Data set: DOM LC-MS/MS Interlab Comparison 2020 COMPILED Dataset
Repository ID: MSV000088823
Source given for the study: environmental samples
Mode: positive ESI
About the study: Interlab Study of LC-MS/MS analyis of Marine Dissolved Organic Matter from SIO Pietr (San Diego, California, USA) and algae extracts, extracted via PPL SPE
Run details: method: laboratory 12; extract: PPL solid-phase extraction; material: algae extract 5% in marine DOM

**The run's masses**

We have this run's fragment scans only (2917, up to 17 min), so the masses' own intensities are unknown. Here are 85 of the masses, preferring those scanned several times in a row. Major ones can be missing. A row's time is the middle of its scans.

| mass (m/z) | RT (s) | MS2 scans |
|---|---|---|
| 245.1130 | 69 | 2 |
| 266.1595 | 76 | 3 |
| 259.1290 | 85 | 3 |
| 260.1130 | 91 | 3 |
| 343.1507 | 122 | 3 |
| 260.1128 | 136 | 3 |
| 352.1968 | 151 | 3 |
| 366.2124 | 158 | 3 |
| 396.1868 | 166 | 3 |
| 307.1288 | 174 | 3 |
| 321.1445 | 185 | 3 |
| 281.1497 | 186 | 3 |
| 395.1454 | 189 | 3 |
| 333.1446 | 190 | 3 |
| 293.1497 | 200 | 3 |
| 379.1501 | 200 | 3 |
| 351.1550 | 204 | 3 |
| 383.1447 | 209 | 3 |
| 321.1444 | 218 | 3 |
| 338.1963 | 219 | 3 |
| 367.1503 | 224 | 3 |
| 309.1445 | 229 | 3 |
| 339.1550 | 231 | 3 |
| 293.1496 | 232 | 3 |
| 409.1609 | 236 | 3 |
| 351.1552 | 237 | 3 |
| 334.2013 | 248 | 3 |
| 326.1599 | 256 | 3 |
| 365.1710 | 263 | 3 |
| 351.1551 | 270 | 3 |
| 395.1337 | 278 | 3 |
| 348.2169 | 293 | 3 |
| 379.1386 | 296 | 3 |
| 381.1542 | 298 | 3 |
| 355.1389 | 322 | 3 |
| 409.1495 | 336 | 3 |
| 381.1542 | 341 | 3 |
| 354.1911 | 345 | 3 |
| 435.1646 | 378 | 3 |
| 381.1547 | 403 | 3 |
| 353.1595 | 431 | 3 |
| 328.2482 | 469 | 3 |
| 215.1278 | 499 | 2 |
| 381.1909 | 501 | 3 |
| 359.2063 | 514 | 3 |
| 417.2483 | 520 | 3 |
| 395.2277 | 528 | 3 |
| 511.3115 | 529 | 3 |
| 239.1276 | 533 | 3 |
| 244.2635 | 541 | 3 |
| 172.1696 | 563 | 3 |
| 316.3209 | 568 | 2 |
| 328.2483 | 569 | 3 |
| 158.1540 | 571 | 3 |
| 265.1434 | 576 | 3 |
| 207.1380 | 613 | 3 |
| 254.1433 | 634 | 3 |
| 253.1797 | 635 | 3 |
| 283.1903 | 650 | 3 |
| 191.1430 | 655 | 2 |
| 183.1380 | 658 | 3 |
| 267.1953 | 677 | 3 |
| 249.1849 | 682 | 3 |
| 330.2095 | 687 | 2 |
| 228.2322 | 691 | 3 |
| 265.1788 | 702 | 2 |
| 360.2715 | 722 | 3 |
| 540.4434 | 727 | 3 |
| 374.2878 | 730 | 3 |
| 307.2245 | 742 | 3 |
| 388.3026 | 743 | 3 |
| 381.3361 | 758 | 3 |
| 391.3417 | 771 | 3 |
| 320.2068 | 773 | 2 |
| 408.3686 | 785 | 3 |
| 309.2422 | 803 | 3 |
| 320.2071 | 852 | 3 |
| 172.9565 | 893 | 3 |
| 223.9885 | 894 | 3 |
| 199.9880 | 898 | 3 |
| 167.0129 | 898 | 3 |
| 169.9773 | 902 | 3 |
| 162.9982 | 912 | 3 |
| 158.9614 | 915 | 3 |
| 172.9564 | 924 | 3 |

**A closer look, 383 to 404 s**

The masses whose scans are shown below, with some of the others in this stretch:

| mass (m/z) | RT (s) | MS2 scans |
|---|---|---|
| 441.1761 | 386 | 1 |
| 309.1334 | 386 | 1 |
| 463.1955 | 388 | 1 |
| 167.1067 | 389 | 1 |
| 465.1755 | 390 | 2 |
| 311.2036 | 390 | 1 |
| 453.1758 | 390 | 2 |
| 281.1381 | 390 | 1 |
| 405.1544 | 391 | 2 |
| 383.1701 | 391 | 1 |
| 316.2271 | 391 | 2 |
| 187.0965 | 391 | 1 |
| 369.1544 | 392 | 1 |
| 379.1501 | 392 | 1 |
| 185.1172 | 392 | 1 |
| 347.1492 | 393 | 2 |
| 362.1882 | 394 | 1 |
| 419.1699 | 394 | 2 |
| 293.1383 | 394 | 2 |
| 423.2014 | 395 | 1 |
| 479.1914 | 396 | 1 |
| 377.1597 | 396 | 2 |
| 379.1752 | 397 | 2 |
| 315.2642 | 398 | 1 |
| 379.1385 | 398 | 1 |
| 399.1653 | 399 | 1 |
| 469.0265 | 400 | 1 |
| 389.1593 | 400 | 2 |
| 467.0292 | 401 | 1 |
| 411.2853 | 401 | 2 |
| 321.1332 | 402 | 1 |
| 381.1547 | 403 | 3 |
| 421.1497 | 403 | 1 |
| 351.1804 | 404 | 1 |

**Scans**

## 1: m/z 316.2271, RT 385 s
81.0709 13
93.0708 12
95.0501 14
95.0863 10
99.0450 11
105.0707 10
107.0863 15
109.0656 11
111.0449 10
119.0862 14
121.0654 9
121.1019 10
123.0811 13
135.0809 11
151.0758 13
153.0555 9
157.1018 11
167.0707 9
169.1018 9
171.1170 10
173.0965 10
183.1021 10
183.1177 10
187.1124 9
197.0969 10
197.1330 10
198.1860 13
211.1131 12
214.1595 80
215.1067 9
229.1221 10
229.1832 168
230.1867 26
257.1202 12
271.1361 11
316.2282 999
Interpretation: Ion formula C20H30NO2+; adduct and structure open.
Annotated peaks: 316.2282 precursor; 229.1832 C16H23N+•; 198.1860 C12H24NO+; 197.1330 C15H17+; 187.1124 C13H15O+; 183.1177 C14H15+; 173.0965 C12H13O+; 169.1018 C13H13+; 157.1018 C12H13+; 151.0758 C9H11O2+; 121.0654 C8H9O+; 119.0862 C9H11+; 111.0449 C6H7O2+; 109.0656 C7H9O+; 107.0863 C8H11+; 105.0707 C8H9+; 99.0450 C5H7O2+; 95.0863 C7H11+; 95.0501 C6H7O+; 93.0708 C7H9+; 81.0709 C6H9+

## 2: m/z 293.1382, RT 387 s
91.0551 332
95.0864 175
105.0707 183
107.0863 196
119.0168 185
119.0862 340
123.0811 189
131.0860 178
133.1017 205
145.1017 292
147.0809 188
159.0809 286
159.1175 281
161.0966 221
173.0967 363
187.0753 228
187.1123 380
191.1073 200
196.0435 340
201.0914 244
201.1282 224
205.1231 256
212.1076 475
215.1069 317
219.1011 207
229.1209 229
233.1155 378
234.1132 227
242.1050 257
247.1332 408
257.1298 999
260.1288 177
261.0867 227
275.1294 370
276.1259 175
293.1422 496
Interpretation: Ion formula C16H21O5+; adduct and structure open.
Annotated peaks: 293.1422 precursor; 275.1294 C16H19O4+ (loss of H2O); 205.1231 C13H17O2+ (loss of C3H4O3); 201.1282 C14H17O+ (loss of C2H4O4); 191.1073 C12H15O2+; 187.1123 C13H15O+; 173.0967 C12H13O+; 161.0966 C11H13O+; 159.1175 C12H15+; 159.0809 C11H11O+; 147.0809 C10H11O+; 131.0860 C10H11+; 119.0862 C9H11+; 107.0863 C8H11+; 105.0707 C8H9+; 95.0864 C7H11+; 91.0551 C7H7+

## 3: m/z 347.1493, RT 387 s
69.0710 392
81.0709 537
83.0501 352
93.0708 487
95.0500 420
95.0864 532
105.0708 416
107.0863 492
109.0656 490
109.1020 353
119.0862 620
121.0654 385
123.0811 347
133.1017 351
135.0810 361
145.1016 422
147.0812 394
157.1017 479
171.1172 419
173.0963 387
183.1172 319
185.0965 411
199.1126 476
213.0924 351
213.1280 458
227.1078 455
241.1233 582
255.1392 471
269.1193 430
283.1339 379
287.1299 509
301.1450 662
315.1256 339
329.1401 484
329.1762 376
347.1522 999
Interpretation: C19H23O6+; most likely C19H22O6 as [M+H]+. No structure assigned.
Annotated peaks: 347.1522 precursor; 329.1401 C19H21O5+ (loss of H2O); 315.1256 C18H19O5+ (loss of CH4O); 301.1450 C18H21O4+ (loss of CH2O2); 287.1299 C17H19O4+ (loss of C2H4O2); 269.1193 C17H17O3+ (loss of C2H6O3); 255.1392 C17H19O2+ (loss of C2H4O4); 241.1233 C16H17O2+; 227.1078 C15H15O2+; 213.1280 C15H17O+; 213.0924 C14H13O2+; 199.1126 C14H15O+; 185.0965 C13H13O+; 183.1172 C14H15+; 173.0963 C12H13O+; 171.1172 C13H15+; 157.1017 C12H13+; 147.0812 C10H11O+; 121.0654 C8H9O+; 119.0862 C9H11+; 109.1020 C8H13+; 109.0656 C7H9O+; 107.0863 C8H11+; 105.0708 C8H9+; 95.0864 C7H11+; 95.0500 C6H7O+; 93.0708 C7H9+; 83.0501 C5H7O+; 81.0709 C6H9+; 69.0710 C5H9+

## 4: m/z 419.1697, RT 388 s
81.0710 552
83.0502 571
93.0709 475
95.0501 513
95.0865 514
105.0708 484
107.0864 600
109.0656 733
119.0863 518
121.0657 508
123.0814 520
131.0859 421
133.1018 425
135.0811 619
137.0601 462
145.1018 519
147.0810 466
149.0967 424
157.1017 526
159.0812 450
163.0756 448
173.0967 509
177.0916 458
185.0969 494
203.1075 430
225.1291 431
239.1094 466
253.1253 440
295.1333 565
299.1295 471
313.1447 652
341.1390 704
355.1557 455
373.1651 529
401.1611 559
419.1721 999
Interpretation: Ion formula C22H27O8+; adduct and structure open.
Annotated peaks: 419.1721 precursor; 355.1557 C21H23O5+ (loss of CH2O2 + H2O); 313.1447 C19H21O4+; 299.1295 C18H19O4+; 225.1291 C16H17O+; 203.1075 C13H15O2+; 185.0969 C13H13O+; 177.0916 C11H13O2+; 173.0967 C12H13O+; 163.0756 C10H11O2+; 159.0812 C11H11O+; 157.1017 C12H13+; 149.0967 C10H13O+; 147.0810 C10H11O+; 137.0601 C8H9O2+; 131.0859 C10H11+; 121.0657 C8H9O+; 119.0863 C9H11+; 109.0656 C7H9O+; 107.0864 C8H11+; 105.0708 C8H9+; 95.0865 C7H11+; 95.0501 C6H7O+; 93.0709 C7H9+; 83.0502 C5H7O+; 81.0710 C6H9+

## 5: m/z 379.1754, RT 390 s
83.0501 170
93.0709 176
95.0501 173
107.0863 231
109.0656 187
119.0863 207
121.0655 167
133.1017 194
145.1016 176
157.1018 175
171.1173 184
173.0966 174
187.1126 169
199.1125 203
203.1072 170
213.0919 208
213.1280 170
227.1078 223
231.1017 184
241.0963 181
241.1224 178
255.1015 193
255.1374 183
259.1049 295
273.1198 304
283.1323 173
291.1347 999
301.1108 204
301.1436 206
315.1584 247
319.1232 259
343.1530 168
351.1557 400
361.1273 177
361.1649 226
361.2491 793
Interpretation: C20H27O7+; most likely C20H26O7 as [M+H]+. No structure assigned.

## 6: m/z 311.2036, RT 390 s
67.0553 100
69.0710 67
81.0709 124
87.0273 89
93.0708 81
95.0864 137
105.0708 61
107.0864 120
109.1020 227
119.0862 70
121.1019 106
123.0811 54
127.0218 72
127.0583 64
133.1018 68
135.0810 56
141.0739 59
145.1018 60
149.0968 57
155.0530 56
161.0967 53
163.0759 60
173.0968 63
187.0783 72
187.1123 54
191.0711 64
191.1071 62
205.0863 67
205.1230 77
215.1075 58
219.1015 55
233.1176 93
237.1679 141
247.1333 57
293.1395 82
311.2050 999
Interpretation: Fragments with one fitting formula: 149.0968 C10H13O+, 119.0862 C9H11+, 109.1020 C8H13+, 107.0864 C8H11+, 105.0708 C8H9+, 95.0864 C7H11+, 93.0708 C7H9+, 81.0709 C6H9+.

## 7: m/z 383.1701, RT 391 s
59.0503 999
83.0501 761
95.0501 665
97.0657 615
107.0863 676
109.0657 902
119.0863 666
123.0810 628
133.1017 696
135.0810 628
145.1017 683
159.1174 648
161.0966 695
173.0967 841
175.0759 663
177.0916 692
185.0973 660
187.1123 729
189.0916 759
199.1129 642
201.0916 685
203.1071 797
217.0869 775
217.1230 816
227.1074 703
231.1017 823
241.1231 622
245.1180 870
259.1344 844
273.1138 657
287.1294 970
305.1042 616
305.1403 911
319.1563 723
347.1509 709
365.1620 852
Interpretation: C19H27O8+; most likely C19H26O8 as [M+H]+. No structure assigned.
Annotated peaks: 365.1620 C19H25O7+ (loss of H2O); 347.1509 C19H23O6+ (loss of 2 H2O); 319.1563 C18H23O5+ (loss of CH2O2 + H2O); 305.1403 C17H21O5+ (loss of C2H6O3); 305.1042 C16H17O6+; 287.1294 C17H19O4+; 273.1138 C16H17O4+; 259.1344 C16H19O3+; 245.1180 C15H17O3+; 241.1231 C16H17O2+; 217.1230 C14H17O2+; 217.0869 C13H13O3+; 201.0916 C13H13O2+; 199.1129 C14H15O+; 189.0916 C12H13O2+; 187.1123 C13H15O+; 185.0973 C13H13O+; 177.0916 C11H13O2+; 175.0759 C11H11O2+; 173.0967 C12H13O+; 161.0966 C11H13O+; 159.1174 C12H15+; 119.0863 C9H11+; 109.0657 C7H9O+; 107.0863 C8H11+; 97.0657 C6H9O+; 95.0501 C6H7O+; 83.0501 C5H7O+; 59.0503 C3H7O+

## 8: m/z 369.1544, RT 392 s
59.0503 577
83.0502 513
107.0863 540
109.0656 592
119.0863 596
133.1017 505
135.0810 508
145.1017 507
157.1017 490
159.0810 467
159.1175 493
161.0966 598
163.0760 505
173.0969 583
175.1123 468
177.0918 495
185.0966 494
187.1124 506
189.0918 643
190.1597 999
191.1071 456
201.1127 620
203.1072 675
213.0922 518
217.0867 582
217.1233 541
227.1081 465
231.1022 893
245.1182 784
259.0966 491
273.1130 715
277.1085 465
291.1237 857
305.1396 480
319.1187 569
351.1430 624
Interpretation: C18H25O8+; most likely C18H24O8 as [M+H]+. No structure assigned.
Annotated peaks: 305.1396 C17H21O5+ (loss of CH2O2 + H2O); 277.1085 C15H17O5+ (loss of C3H8O3); 245.1182 C15H17O3+; 227.1081 C15H15O2+; 217.1233 C14H17O2+; 217.0867 C13H13O3+; 203.1072 C13H15O2+; 201.1127 C10H17O4+; 191.1071 C12H15O2+; 189.0918 C12H13O2+; 187.1124 C13H15O+; 185.0966 C13H13O+; 177.0918 C11H13O2+; 175.1123 C12H15O+; 173.0969 C12H13O+; 163.0760 C10H11O2+; 161.0966 C11H13O+; 159.1175 C12H15+; 159.0810 C11H11O+; 157.1017 C12H13+; 119.0863 C9H11+; 109.0656 C7H9O+; 107.0863 C8H11+; 83.0502 C5H7O+; 59.0503 C3H7O+

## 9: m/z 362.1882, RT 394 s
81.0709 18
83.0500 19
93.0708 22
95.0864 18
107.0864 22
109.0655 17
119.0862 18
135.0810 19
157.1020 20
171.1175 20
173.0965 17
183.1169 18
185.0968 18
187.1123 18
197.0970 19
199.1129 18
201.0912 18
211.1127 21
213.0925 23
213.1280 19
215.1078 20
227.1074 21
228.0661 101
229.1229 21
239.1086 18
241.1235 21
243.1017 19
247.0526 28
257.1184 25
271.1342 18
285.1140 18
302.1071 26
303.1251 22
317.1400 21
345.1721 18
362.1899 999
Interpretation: Likely calcium adduct ion: CaC18H30N2O3+.

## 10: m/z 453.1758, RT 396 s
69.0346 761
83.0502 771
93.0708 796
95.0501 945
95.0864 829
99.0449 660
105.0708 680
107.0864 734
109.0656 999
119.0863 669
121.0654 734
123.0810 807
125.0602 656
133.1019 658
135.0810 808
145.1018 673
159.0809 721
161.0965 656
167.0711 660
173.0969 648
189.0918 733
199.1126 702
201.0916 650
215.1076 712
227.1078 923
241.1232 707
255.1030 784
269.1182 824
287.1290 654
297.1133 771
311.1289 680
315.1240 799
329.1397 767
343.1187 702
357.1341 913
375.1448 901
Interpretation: C22H29O10+; most likely C22H28O10 as [M+H]+. No structure assigned.
Annotated peaks: 329.1397 C19H21O5+; 315.1240 C18H19O5+; 287.1290 C17H19O4+; 269.1182 C17H17O3+; 255.1030 C16H15O3+; 241.1232 C16H17O2+; 227.1078 C15H15O2+; 215.1076 C14H15O2+; 201.0916 C13H13O2+; 199.1126 C14H15O+; 189.0918 C12H13O2+; 173.0969 C12H13O+; 167.0711 C9H11O3+; 161.0965 C11H13O+; 159.0809 C11H11O+; 125.0602 C7H9O2+; 121.0654 C8H9O+; 119.0863 C9H11+; 109.0656 C7H9O+; 107.0864 C8H11+; 105.0708 C8H9+; 99.0449 C5H7O2+; 95.0864 C7H11+; 95.0501 C6H7O+; 93.0708 C7H9+; 83.0502 C5H7O+; 69.0346 C4H5O+

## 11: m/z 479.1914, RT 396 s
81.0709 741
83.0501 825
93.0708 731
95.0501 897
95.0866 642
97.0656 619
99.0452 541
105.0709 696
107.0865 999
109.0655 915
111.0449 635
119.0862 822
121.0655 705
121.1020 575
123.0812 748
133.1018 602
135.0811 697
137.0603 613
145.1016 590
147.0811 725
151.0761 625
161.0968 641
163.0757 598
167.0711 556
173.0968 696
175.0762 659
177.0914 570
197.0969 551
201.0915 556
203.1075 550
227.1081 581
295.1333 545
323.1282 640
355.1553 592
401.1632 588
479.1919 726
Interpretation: C24H31O10+; most likely C24H30O10 as [M+H]+. No structure assigned.
Annotated peaks: 479.1919 precursor; 401.1632 C22H25O7+ (loss of C2H6O3); 227.1081 C15H15O2+; 203.1075 C13H15O2+; 201.0915 C13H13O2+; 197.0969 C14H13O+; 177.0914 C11H13O2+; 175.0762 C11H11O2+; 173.0968 C12H13O+; 167.0711 C9H11O3+; 163.0757 C10H11O2+; 161.0968 C11H13O+; 151.0761 C9H11O2+; 147.0811 C10H11O+; 137.0603 C8H9O2+; 121.0655 C8H9O+; 119.0862 C9H11+; 111.0449 C6H7O2+; 109.0655 C7H9O+; 107.0865 C8H11+; 105.0709 C8H9+; 99.0452 C5H7O2+; 97.0656 C6H9O+; 95.0866 C7H11+; 95.0501 C6H7O+; 93.0708 C7H9+; 83.0501 C5H7O+; 81.0709 C6H9+

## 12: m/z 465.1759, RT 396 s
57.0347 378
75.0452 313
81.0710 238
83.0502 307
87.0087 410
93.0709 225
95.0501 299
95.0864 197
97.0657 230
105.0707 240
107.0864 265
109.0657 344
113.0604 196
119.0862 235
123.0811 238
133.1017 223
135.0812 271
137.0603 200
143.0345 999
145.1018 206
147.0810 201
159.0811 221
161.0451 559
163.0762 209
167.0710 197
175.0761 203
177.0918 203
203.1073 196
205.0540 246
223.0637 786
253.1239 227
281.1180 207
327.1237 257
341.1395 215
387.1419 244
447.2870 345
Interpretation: C23H29O10+; most likely C23H28O10 as [M+H]+. No structure assigned. This scan alone may not settle the call.
Annotated peaks: 253.1239 C17H17O2+; 203.1073 C13H15O2+; 177.0918 C11H13O2+; 175.0761 C11H11O2+; 167.0710 C9H11O3+; 163.0762 C10H11O2+; 161.0451 C6H9O5+; 159.0811 C11H11O+; 147.0810 C10H11O+; 143.0345 C6H7O4+; 137.0603 C8H9O2+; 119.0862 C9H11+; 113.0604 C6H9O2+; 109.0657 C7H9O+; 107.0864 C8H11+; 105.0707 C8H9+; 97.0657 C6H9O+; 95.0864 C7H11+; 95.0501 C6H7O+; 93.0709 C7H9+; 87.0087 C3H3O3+; 83.0502 C5H7O+; 81.0710 C6H9+; 75.0452 C3H7O2+; 57.0347 C3H5O+

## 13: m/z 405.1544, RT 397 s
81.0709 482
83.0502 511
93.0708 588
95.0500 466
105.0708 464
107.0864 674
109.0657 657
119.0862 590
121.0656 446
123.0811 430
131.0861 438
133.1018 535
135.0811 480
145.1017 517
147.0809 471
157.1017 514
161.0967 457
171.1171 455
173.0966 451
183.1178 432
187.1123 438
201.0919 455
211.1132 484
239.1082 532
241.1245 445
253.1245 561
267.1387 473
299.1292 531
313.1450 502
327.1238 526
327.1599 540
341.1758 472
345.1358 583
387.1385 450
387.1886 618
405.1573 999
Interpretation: Ion formula probably C21H25O8+.
Annotated peaks: 405.1573 precursor; 345.1358 C19H21O6+ (loss of C2H4O2); 313.1450 C19H21O4+ (loss of C2H4O4); 299.1292 C18H19O4+; 253.1245 C17H17O2+; 241.1245 C16H17O2+; 239.1082 C16H15O2+; 211.1132 C15H15O+; 201.0919 C13H13O2+; 187.1123 C13H15O+; 183.1178 C14H15+; 173.0966 C12H13O+; 171.1171 C13H15+; 161.0967 C11H13O+; 157.1017 C12H13+; 147.0809 C10H11O+; 131.0861 C10H11+; 121.0656 C8H9O+; 119.0862 C9H11+; 109.0657 C7H9O+; 107.0864 C8H11+; 105.0708 C8H9+; 95.0500 C6H7O+; 93.0708 C7H9+; 83.0502 C5H7O+; 81.0709 C6H9+

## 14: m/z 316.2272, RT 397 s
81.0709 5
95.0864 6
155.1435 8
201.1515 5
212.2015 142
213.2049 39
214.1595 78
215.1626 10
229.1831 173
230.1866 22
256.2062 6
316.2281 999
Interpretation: Ion formula C20H30NO2+; adduct and structure open.
Annotated peaks: 316.2281 precursor; 229.1831 C16H23N+•; 212.2015 C13H26NO+; 155.1435 C10H19O+

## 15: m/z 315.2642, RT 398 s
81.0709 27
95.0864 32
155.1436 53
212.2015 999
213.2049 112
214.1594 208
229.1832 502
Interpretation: Ion formula C17H35N2O3+; adduct and structure open.
Structure candidates for C17H34N2O3 [M+H]+, most likely first: 0.43 2-[3-(decanoylamino)propyl-dimethylazaniumyl]acetate, CCCCCCCCCC(=O)NCCC[N+](C)(C)CC(=O)[O-]; 0.57 something else
Annotated peaks: 229.1832 C16H23N+•; 212.2015 C13H26NO+; 155.1436 C10H19O+

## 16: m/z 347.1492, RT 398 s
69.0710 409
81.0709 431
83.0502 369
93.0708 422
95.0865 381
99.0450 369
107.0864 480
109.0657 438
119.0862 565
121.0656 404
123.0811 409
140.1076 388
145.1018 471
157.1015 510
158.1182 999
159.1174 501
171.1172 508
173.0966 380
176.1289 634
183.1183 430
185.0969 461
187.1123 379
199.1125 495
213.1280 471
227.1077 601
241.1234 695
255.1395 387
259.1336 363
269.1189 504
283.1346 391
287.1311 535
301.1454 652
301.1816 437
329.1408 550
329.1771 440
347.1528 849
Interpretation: C19H23O6+; most likely C19H22O6 as [M+H]+. No structure assigned.
Annotated peaks: 347.1528 precursor; 329.1408 C19H21O5+ (loss of H2O); 301.1454 C18H21O4+ (loss of CH2O2); 283.1346 C18H19O3+ (loss of CH2O2 + H2O); 269.1189 C17H17O3+ (loss of C2H6O3); 255.1395 C17H19O2+ (loss of C2H4O4); 241.1234 C16H17O2+; 227.1077 C15H15O2+; 213.1280 C15H17O+; 199.1125 C14H15O+; 187.1123 C13H15O+; 185.0969 C13H13O+; 183.1183 C14H15+; 173.0966 C12H13O+; 171.1172 C13H15+; 159.1174 C12H15+; 157.1015 C12H13+; 121.0656 C8H9O+; 119.0862 C9H11+; 109.0657 C7H9O+; 107.0864 C8H11+; 99.0450 C5H7O2+; 95.0865 C7H11+; 93.0708 C7H9+; 83.0502 C5H7O+; 81.0709 C6H9+; 69.0710 C5H9+

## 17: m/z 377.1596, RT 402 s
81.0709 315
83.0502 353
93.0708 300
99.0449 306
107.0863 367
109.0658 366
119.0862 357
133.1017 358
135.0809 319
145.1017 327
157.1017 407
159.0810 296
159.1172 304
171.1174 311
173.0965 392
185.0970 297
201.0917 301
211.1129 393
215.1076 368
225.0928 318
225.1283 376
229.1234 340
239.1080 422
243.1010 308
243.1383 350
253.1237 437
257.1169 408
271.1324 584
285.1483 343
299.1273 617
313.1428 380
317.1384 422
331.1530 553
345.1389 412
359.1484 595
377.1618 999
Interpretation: Ion formula C20H25O7+; adduct and structure open.
Annotated peaks: 377.1618 precursor; 253.1237 C17H17O2+; 239.1080 C16H15O2+; 229.1234 C15H17O2+; 225.1283 C16H17O+; 225.0928 C15H13O2+; 215.1076 C14H15O2+; 211.1129 C15H15O+; 201.0917 C13H13O2+; 185.0970 C13H13O+; 173.0965 C12H13O+; 171.1174 C13H15+; 159.1172 C12H15+; 159.0810 C11H11O+; 157.1017 C12H13+; 119.0862 C9H11+; 109.0658 C7H9O+; 107.0863 C8H11+; 99.0449 C5H7O2+; 93.0708 C7H9+; 83.0502 C5H7O+; 81.0709 C6H9+

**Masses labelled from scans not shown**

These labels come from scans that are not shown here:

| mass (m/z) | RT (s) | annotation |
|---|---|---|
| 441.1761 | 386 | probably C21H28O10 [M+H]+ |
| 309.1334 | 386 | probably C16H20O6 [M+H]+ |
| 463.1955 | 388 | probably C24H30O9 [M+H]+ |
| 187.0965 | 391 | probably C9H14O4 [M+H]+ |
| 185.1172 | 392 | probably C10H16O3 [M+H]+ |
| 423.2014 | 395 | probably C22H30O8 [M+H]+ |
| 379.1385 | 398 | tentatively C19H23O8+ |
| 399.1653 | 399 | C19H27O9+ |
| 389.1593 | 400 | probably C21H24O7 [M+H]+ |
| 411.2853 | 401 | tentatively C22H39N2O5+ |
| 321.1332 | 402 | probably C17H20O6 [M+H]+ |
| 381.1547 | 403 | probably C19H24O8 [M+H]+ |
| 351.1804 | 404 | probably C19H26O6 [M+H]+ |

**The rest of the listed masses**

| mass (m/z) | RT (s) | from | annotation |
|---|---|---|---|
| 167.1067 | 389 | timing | probably [M+H-H2O]+ of the molecule that gives 185.1172 (C10H16O3) |
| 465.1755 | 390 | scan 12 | probably C23H28O10 [M+H]+ |
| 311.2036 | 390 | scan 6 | unassigned |
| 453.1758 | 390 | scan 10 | probably C22H28O10 [M+H]+ |
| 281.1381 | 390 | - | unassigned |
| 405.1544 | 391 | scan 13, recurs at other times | tentatively C21H25O8+ (perhaps background, or a peak's tail) |
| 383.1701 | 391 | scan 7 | probably C19H26O8 [M+H]+ |
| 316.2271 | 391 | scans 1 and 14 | C20H30NO2+ |
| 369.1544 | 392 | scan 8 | probably C18H24O8 [M+H]+ |
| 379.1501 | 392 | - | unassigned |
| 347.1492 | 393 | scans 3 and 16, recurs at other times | probably C19H22O6 [M+H]+ (perhaps background, or a peak's tail) |
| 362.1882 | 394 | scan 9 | probably a calcium adduct ion |
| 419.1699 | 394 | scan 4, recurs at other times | C22H27O8+ (perhaps background, or a peak's tail) |
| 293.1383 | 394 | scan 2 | C16H21O5+ |
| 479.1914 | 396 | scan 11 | probably C24H30O10 [M+H]+ |
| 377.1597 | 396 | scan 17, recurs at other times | C20H25O7+ (perhaps background, or a peak's tail) |
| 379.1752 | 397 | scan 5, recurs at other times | probably C20H26O7 [M+H]+ (perhaps background, or a peak's tail) |
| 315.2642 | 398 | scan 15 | C17H35N2O3+ |
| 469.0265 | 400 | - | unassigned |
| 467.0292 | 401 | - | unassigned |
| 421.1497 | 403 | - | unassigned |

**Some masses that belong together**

- At 392 s, 2 masses probably come from one molecule, C10H16O3: 185.1172 [M+H]+ and 167.1067 [M+H-H2O]+.